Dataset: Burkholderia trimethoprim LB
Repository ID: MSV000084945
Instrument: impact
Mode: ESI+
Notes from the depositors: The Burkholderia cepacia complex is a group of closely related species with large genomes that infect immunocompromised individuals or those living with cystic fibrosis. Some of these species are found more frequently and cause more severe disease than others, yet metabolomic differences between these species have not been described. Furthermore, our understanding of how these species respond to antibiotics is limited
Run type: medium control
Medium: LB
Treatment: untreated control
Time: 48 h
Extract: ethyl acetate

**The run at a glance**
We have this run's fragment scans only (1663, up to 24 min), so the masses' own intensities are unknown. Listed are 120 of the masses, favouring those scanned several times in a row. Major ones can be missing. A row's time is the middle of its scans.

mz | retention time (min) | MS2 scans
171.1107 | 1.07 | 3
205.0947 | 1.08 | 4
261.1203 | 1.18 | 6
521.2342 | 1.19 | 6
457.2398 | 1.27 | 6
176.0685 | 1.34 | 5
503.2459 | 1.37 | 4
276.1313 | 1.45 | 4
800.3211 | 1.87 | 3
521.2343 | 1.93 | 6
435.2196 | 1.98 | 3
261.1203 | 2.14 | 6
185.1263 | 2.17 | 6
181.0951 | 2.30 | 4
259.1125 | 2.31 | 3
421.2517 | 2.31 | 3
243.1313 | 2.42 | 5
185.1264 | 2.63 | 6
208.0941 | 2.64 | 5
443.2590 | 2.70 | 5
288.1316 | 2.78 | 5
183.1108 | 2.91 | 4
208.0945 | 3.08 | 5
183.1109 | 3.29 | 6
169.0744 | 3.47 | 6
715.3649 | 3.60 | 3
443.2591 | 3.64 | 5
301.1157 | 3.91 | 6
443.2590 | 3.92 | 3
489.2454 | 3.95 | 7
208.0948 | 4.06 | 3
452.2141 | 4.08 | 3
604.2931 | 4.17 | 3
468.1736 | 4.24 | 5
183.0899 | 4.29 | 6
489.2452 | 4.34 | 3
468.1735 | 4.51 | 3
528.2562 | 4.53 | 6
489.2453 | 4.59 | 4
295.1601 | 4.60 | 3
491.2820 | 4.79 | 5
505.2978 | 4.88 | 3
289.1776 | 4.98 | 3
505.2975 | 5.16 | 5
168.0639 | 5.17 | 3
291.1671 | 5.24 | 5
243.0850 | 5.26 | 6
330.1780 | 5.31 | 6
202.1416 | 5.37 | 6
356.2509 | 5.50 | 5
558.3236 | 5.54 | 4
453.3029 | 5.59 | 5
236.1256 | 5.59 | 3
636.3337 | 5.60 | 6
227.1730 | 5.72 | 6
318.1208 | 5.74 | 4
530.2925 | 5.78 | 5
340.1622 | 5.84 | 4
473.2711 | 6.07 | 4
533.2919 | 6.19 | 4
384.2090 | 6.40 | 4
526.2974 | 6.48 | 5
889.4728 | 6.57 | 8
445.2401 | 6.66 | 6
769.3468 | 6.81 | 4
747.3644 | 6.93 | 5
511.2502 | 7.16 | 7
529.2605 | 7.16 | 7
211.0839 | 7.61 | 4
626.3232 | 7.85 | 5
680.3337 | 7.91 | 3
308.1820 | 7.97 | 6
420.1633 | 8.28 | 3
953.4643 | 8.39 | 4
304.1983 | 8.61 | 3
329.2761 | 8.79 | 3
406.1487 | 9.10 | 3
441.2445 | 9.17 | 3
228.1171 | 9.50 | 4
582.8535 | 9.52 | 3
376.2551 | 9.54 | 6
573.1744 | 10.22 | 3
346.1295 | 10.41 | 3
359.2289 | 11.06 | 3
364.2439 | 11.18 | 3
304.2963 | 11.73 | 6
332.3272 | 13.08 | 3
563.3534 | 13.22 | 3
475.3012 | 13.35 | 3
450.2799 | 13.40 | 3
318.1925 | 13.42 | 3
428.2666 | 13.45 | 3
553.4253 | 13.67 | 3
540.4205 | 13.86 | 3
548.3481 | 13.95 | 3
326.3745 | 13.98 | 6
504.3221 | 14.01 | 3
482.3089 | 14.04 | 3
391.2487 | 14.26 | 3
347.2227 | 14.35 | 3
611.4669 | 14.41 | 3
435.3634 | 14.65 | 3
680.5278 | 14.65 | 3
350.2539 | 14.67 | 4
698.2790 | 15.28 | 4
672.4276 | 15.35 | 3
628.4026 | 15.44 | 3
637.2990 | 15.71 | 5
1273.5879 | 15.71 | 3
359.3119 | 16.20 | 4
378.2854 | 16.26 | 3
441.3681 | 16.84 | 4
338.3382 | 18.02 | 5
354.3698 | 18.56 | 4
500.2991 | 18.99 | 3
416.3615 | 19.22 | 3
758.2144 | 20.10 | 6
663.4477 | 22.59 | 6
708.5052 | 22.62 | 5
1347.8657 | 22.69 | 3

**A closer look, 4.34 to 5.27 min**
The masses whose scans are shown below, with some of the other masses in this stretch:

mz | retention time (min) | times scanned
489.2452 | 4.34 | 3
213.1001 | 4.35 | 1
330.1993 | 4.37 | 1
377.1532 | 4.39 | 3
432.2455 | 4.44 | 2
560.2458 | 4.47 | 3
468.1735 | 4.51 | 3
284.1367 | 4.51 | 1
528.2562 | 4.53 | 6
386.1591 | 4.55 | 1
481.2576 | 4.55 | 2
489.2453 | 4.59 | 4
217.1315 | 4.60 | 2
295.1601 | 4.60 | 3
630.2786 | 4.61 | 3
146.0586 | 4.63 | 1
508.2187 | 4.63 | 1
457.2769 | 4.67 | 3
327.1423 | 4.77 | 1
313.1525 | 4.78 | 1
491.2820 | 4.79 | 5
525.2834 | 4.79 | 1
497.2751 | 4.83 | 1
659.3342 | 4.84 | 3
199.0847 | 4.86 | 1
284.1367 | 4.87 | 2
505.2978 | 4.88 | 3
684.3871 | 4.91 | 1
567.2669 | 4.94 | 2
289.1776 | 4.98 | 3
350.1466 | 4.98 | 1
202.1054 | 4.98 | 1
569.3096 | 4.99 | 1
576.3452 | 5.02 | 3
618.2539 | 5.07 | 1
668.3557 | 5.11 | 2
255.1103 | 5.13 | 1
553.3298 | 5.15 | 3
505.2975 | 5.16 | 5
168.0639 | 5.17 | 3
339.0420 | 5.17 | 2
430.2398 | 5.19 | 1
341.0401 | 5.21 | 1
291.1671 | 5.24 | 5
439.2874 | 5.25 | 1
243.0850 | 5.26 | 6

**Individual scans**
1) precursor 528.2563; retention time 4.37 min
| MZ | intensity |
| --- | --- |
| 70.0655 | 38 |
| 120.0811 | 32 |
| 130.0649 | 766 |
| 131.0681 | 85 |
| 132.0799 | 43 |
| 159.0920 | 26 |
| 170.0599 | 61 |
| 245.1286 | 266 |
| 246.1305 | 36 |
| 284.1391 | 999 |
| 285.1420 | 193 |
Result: Composition C30H34N5O4+; not identified further.
Assigned peaks:
- 130.0649 = C9H8N+
- 132.0799 = C9H10N+
- 170.0599 = C11H8NO+
- 245.1286 = C14H17N2O2+
- 284.1391 = C16H18N3O2+

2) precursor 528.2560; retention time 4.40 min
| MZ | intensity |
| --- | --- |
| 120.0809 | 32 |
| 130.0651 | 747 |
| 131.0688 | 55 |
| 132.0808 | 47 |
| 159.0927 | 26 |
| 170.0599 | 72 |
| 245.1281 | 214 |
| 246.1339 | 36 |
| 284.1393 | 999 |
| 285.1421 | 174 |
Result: Composition C30H34N5O4+; not identified further.
Assigned peaks:
- 130.0651 = C9H8N+
- 132.0808 = C9H10N+
- 170.0599 = C11H8NO+
- 245.1281 = C14H17N2O2+
- 284.1393 = C16H18N3O2+

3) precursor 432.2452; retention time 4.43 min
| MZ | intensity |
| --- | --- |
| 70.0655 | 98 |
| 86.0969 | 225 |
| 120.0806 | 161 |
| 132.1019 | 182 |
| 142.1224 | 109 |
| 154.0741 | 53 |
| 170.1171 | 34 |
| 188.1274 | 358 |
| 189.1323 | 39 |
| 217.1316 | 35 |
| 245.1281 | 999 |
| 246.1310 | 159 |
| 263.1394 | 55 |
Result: Low-mass fragments fit 142.1224 C8H16NO+, 132.1019 C6H14NO2+, 120.0806 C8H10N+, 86.0969 C5H12N+, 70.0655 C4H8N+. Commonly read as 120.0806 (phenylalanine immonium), 86.0969 (leucine or isoleucine immonium), though other structures fit.

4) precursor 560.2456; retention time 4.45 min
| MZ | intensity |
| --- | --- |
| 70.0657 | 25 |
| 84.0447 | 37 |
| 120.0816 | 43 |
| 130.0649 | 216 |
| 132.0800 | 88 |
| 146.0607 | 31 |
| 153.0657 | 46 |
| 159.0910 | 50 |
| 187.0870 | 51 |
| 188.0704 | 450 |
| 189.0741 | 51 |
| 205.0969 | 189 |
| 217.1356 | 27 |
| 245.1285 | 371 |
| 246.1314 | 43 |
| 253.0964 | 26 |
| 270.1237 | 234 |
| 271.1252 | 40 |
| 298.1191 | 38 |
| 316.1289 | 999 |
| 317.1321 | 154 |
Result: Ion C30H34N5O6+, likely [M+H]+ of C30H33N5O6; structure open. Class: Carboxylic acids and derivatives.
Assigned peaks:
- 120.0816 = C8H10N+
- 130.0649 = C9H8N+
- 132.0800 = C9H10N+
- 153.0657 = C7H9N2O2+
- 159.0910 = C10H11N2+
- 187.0870 = C11H11N2O+
- 188.0704 = C11H10NO2+
- 205.0969 = C11H13N2O2+
- 245.1285 = C14H17N2O2+
- 270.1237 = C15H16N3O2+
- 316.1289 = C16H18N3O4+

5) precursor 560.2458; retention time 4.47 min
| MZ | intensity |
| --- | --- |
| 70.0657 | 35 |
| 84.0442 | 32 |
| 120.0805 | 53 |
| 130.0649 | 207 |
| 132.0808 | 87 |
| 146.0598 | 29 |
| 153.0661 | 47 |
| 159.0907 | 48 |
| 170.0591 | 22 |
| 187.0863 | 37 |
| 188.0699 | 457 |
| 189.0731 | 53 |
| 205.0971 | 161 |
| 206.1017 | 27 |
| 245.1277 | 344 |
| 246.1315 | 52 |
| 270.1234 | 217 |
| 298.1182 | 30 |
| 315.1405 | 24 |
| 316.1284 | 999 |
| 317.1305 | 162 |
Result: Ion C30H34N5O6+, likely [M+H]+ of C30H33N5O6; structure open. Class: Carboxylic acids and derivatives.
Assigned peaks:
- 120.0805 = C8H10N+
- 130.0649 = C9H8N+
- 132.0808 = C9H10N+
- 153.0661 = C7H9N2O2+
- 159.0907 = C10H11N2+
- 188.0699 = C11H10NO2+
- 205.0971 = C11H13N2O2+
- 245.1277 = C14H17N2O2+
- 270.1234 = C15H16N3O2+
- 316.1284 = C16H18N3O4+

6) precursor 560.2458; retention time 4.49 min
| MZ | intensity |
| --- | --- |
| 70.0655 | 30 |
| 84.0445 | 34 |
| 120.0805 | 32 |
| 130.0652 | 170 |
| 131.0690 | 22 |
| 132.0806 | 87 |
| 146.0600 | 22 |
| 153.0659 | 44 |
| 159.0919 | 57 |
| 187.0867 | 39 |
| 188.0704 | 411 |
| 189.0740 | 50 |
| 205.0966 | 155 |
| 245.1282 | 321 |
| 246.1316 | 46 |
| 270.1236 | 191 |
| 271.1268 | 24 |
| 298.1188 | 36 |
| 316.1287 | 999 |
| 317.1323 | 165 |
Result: Ion C30H34N5O6+, likely [M+H]+ of C30H33N5O6; structure open.
Assigned peaks:
- 130.0652 = C9H8N+
- 132.0806 = C9H10N+
- 153.0659 = C7H9N2O2+
- 159.0919 = C10H11N2+
- 188.0704 = C11H10NO2+
- 205.0966 = C11H13N2O2+
- 245.1282 = C14H17N2O2+
- 270.1236 = C15H16N3O2+
- 316.1287 = C16H18N3O4+

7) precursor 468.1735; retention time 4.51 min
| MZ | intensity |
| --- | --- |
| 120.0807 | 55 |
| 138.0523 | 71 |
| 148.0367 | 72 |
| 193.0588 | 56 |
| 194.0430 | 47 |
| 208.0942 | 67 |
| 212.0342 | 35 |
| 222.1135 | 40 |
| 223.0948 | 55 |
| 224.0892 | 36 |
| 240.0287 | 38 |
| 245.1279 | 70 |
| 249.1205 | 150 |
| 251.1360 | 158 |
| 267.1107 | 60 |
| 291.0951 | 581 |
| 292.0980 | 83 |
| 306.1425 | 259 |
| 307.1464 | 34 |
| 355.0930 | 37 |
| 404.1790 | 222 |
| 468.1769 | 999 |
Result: Low-mass fragments fit 120.0807 C8H10N+.

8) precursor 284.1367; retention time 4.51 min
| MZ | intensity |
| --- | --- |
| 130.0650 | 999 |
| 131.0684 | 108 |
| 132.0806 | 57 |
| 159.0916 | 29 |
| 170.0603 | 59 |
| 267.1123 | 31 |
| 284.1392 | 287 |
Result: Neutral formula C16H17N3O2 ([M+H]+); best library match cyclo(L-Trp-L-Pro), SMILES O=C1NC(Cc2c[nH]c3ccccc23)C(=O)N2CCCC12.
Assigned peaks:
- 130.0650 = C9H8N+ indolylmethyl (quinolinium)
- 132.0806 = C9H10N+ (*Cc1c[nH]c2ccccc12)
- 159.0916 = C10H11N2+ tryptophan immonium
- 170.0603 = C11H8NO+
- 284.1392 = precursor

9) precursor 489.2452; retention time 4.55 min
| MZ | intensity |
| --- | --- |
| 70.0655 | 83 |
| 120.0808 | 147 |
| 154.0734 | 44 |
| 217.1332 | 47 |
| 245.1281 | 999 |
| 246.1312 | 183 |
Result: Composition C28H33N4O4+; not identified further.
Assigned peaks:
- 70.0655 = C4H8N+
- 120.0808 = C8H10N+
- 217.1332 = C13H17N2O+
- 245.1281 = C14H17N2O2+

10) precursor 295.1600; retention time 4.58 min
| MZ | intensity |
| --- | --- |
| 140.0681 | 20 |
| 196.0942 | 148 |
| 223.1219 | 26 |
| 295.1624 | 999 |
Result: Composition C13H24N2NaO4+; not identified further.
Assigned peaks:
- 140.0681 = C5H11NNaO2+
- 196.0942 = C8H15NNaO3+ (loss of C5H9NO)
- 295.1624 = precursor

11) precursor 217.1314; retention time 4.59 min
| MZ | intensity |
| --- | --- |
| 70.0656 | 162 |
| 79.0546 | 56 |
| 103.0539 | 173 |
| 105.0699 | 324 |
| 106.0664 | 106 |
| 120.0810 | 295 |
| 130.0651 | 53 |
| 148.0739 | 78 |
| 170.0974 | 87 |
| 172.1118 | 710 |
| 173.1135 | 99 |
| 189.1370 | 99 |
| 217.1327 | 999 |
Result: Composition C13H17N2O+; not identified further. May be an in-source fragment.
Assigned peaks:
- 70.0656 = C4H8N+
- 79.0546 = C6H7+
- 103.0539 = C8H7+
- 105.0699 = C8H9+
- 120.0810 = C8H10N+ (loss of C5H7NO)
- 130.0651 = C9H8N+ (loss of C4H9NO)
- 172.1118 = C12H14N+ (loss of CH3NO)
- 217.1327 = precursor

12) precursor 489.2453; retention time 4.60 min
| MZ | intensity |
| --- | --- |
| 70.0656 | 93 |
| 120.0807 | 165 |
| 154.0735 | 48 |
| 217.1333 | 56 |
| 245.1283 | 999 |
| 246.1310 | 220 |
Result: Composition C28H33N4O4+; not identified further.
Assigned peaks:
- 70.0656 = C4H8N+
- 120.0807 = C8H10N+
- 217.1333 = C13H17N2O+
- 245.1283 = C14H17N2O2+

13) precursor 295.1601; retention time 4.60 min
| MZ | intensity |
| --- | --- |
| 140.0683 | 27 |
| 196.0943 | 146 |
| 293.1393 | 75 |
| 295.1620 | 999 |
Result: Composition C13H24N2NaO4+; not identified further. Class: Carboxylic acids and derivatives.
Assigned peaks:
- 140.0683 = C5H11NNaO2+
- 196.0943 = C8H15NNaO3+ (loss of C5H9NO)
- 295.1620 = precursor

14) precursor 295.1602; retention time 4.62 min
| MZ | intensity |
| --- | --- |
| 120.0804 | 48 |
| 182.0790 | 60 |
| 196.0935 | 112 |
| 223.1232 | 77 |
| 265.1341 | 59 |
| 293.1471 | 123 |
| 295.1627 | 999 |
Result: Composition C13H24N2NaO4+; not identified further.

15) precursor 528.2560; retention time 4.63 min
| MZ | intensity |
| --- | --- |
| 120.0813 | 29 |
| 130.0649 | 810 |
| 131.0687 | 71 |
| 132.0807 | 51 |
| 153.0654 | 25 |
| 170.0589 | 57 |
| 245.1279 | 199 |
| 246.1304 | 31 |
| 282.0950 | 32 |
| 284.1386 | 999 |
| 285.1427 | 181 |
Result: Composition C30H34N5O4+; not identified further.
Assigned peaks:
- 130.0649 = C9H8N+
- 132.0807 = C9H10N+
- 245.1279 = C14H17N2O2+
- 284.1386 = C16H18N3O2+

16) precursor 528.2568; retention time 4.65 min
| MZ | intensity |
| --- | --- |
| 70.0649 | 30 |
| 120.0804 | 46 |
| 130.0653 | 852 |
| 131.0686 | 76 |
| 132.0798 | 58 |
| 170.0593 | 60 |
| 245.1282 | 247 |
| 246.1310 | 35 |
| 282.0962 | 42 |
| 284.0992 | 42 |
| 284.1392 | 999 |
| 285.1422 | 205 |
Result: Composition C30H34N5O4+; not identified further. Class: Carboxylic acids and derivatives.
Assigned peaks:
- 120.0804 = C8H10N+
- 130.0653 = C9H8N+
- 132.0798 = C9H10N+
- 170.0593 = C11H8NO+
- 245.1282 = C14H17N2O2+
- 284.1392 = C16H18N3O2+

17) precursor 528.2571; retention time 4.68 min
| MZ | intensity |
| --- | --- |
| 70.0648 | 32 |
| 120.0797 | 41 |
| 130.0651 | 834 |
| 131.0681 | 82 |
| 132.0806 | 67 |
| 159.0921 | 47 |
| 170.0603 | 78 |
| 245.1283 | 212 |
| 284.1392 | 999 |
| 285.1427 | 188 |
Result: Composition C30H34N5O4+; not identified further.
Assigned peaks:
- 120.0797 = C8H10N+
- 130.0651 = C9H8N+
- 132.0806 = C9H10N+
- 159.0921 = C10H11N2+
- 170.0603 = C11H8NO+
- 245.1283 = C14H17N2O2+
- 284.1392 = C16H18N3O2+

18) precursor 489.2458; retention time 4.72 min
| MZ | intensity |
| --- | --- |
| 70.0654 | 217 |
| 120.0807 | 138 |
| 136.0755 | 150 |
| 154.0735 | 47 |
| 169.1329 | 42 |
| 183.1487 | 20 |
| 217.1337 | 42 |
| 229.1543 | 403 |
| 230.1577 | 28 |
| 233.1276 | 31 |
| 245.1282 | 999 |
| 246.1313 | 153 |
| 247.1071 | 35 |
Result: Composition C28H33N4O4+; not identified further.
Assigned peaks:
- 70.0654 = C4H8N+
- 120.0807 = C8H10N+
- 136.0755 = C8H10NO+
- 169.1329 = C9H17N2O+
- 217.1337 = C13H17N2O+
- 229.1543 = C11H21N2O3+
- 245.1282 = C14H17N2O2+

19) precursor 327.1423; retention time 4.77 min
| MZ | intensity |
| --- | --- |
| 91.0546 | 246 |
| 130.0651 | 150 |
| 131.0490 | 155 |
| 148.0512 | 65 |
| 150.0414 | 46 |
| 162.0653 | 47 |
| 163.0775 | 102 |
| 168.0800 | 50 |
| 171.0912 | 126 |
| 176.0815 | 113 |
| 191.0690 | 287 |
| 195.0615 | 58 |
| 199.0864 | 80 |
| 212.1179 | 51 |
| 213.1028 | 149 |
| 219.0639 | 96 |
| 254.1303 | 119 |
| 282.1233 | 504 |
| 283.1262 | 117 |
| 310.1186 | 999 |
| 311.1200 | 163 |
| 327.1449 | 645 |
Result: Ion C17H19N4O3+, likely [M+H]+ of C17H18N4O3; structure open.
Assigned peaks:
- 91.0546 = C7H7+
- 130.0651 = C9H8N+
- 131.0490 = C9H7O+
- 148.0512 = C7H6N3O+
- 162.0653 = C8H8N3O+
- 168.0800 = C12H10N+
- 171.0912 = C11H11N2+
- 176.0815 = C9H10N3O+
- 191.0690 = C9H9N3O2+•
- 199.0864 = C12H11N2O+
- 212.1179 = C13H14N3+
- 213.1028 = C13H13N2O+
- 282.1233 = C16H16N3O2+ (loss of CH3NO)
- 310.1186 = C17H16N3O3+ (loss of NH3)
- 327.1449 = precursor

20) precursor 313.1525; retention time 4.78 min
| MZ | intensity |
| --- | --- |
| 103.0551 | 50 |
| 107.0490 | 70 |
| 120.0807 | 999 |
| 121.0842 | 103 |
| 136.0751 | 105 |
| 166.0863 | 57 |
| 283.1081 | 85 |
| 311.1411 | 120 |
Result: [M+H]+ of C18H20N2O3: Phe-Phe, NC(Cc1ccccc1)C(=O)NC(Cc1ccccc1)C(=O)O, or an isomer much like it.
Assigned peaks:
- 107.0490 = C7H7O+
- 120.0807 = C8H10N+
- 136.0751 = C8H10NO+
- 166.0863 = C9H12NO2+
- 283.1081 = C16H15N2O3+ (loss of C2H6)

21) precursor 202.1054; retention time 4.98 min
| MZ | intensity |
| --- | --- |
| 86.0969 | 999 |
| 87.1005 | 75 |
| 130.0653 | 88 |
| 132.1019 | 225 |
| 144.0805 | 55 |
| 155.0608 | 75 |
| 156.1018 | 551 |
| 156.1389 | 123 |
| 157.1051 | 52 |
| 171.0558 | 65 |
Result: Composition C9H16NO4+; not identified further.
Assigned peaks:
- 86.0969 = C5H12N+
- 130.0653 = C9H8N+
- 132.1019 = C6H14NO2+ (loss of C3H2O2)
- 156.1018 = C8H14NO2+ (loss of CH2O2)

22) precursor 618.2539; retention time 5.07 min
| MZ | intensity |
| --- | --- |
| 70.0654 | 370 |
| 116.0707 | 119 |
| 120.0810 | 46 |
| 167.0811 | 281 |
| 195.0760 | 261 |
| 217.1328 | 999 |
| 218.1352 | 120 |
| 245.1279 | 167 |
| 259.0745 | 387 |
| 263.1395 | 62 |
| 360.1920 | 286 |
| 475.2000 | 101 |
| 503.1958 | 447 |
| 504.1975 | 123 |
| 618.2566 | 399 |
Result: Ion C29H40N5O8S+, likely [M+H]+ of C29H39N5O8S; structure open.
Possible structures for C29H39N5O8S [M+H]+ (probability):
- CS(=O)CCC(NC(=O)C1CCC(=O)N1)C(=O)N1CCCC1C(=O)NC(Cc1ccccc1)C(=O)N1CCCC1C(=O)O (in silico) 12%
- other 88%
Assigned peaks:
- 70.0654 = C4H8N+
- 116.0707 = C5H10NO2+
- 120.0810 = C8H10N+
- 167.0811 = C8H11N2O2+
- 195.0760 = C9H11N2O3+
- 217.1328 = C13H17N2O+
- 245.1279 = C14H17N2O2+
- 263.1395 = C14H19N2O3+
- 475.2000 = C23H31N4O5S+
- 503.1958 = C24H31N4O6S+
- 618.2566 = precursor

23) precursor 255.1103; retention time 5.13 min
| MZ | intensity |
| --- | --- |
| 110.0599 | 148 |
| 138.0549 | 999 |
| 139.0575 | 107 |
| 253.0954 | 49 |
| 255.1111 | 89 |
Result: Ion C15H15N2O2+, likely [M+H]+ of C15H14N2O2; structure open.
Possible structures for C15H14N2O2 [M+H]+ (probability):
- O=C1NCCC=C1CC(=O)c1c[nH]c2ccccc12 9%
- Cn1cc(O)c(=O)cc1Cn1cc2ccccc2c1 (in silico) 4%
- other 87%
Assigned peaks:
- 110.0599 = C6H8NO+
- 138.0549 = C7H8NO2+
- 255.1111 = precursor

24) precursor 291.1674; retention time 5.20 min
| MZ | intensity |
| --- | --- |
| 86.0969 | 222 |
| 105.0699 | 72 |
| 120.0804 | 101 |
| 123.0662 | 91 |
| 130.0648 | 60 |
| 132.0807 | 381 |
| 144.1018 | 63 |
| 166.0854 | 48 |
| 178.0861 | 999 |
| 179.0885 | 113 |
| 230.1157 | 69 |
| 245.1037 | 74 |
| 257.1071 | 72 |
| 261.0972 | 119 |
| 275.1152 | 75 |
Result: Ion C16H23N2O3+, likely [M+H]+ of C16H22N2O3; structure open. Class: Carboxylic acids and derivatives.
Possible structures for C16H22N2O3 [M+H]+ (probability):
- CCC(C)C(N)C(=O)N1Cc2ccccc2CC1C(=O)O 14%
- CC(C)CC(N)C(=O)N1Cc2ccccc2CC1C(=O)O 12%
- other 74%
Assigned peaks:
- 86.0969 = C5H12N+
- 105.0699 = C8H9+
- 120.0804 = C8H10N+
- 130.0648 = C9H8N+
- 132.0807 = C9H10N+
- 144.1018 = C7H14NO2+
- 166.0854 = C9H12NO2+
- 178.0861 = C10H12NO2+

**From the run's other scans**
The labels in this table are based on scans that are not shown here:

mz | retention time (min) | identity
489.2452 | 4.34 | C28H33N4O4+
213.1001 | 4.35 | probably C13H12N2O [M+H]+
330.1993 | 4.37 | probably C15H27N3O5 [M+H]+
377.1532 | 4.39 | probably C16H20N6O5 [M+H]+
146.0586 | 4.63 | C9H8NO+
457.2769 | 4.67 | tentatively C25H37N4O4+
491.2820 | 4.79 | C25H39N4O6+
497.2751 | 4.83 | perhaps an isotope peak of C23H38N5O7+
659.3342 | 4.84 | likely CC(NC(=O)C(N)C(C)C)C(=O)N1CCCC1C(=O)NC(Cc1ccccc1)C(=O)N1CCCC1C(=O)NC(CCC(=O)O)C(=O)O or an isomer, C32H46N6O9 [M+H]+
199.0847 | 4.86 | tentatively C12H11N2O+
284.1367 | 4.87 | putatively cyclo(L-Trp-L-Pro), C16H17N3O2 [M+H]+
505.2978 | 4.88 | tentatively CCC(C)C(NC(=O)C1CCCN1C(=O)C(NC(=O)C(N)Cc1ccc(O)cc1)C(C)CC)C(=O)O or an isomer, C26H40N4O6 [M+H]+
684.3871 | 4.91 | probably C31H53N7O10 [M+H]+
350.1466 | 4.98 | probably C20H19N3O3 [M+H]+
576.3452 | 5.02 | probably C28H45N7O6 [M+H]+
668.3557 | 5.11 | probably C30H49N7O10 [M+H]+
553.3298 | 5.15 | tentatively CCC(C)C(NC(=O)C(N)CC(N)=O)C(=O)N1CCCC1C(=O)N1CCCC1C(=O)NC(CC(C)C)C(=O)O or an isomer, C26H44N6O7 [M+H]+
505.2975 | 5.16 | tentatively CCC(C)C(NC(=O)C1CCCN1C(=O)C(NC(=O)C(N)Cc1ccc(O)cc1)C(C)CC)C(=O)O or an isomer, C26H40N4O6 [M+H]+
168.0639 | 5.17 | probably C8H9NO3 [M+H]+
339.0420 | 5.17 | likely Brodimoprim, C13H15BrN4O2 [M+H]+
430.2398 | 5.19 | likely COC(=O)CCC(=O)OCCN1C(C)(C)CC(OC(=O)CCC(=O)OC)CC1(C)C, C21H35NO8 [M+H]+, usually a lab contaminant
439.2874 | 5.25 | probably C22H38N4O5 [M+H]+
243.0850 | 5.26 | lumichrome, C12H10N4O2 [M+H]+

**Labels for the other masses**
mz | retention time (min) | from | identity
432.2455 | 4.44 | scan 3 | unlabelled
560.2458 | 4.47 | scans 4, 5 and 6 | probably C30H33N5O6 [M+H]+
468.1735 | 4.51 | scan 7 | unlabelled
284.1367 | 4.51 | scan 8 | putatively cyclo(L-Trp-L-Pro), C16H17N3O2 [M+H]+
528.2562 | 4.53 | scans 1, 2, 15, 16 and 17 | C30H34N5O4+
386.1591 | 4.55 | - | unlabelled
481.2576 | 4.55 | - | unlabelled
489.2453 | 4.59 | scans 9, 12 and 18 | C28H33N4O4+
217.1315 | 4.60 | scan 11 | C13H17N2O+
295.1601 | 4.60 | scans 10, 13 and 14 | C13H24N2NaO4+
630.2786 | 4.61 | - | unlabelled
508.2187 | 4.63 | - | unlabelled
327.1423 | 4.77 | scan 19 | probably C17H18N4O3 [M+H]+
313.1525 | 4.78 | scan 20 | Phe-Phe or an isomer, C18H20N2O3 [M+H]+
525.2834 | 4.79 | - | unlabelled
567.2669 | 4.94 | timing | probably [2M+H]+ of the molecule that gives 284.1367 (putatively cyclo(L-Trp-L-Pro))
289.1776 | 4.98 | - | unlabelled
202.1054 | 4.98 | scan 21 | C9H16NO4+
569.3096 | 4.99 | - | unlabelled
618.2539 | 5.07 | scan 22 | probably C29H39N5O8S [M+H]+
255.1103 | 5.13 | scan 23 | probably C15H14N2O2 [M+H]+
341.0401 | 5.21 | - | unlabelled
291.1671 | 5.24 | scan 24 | probably C16H22N2O3 [M+H]+

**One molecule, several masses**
- At 4.87 min, 2 masses probably come from one molecule, putatively cyclo(L-Trp-L-Pro) (C16H17N3O2): 284.1367 [M+H]+ and 567.2669 [2M+H]+.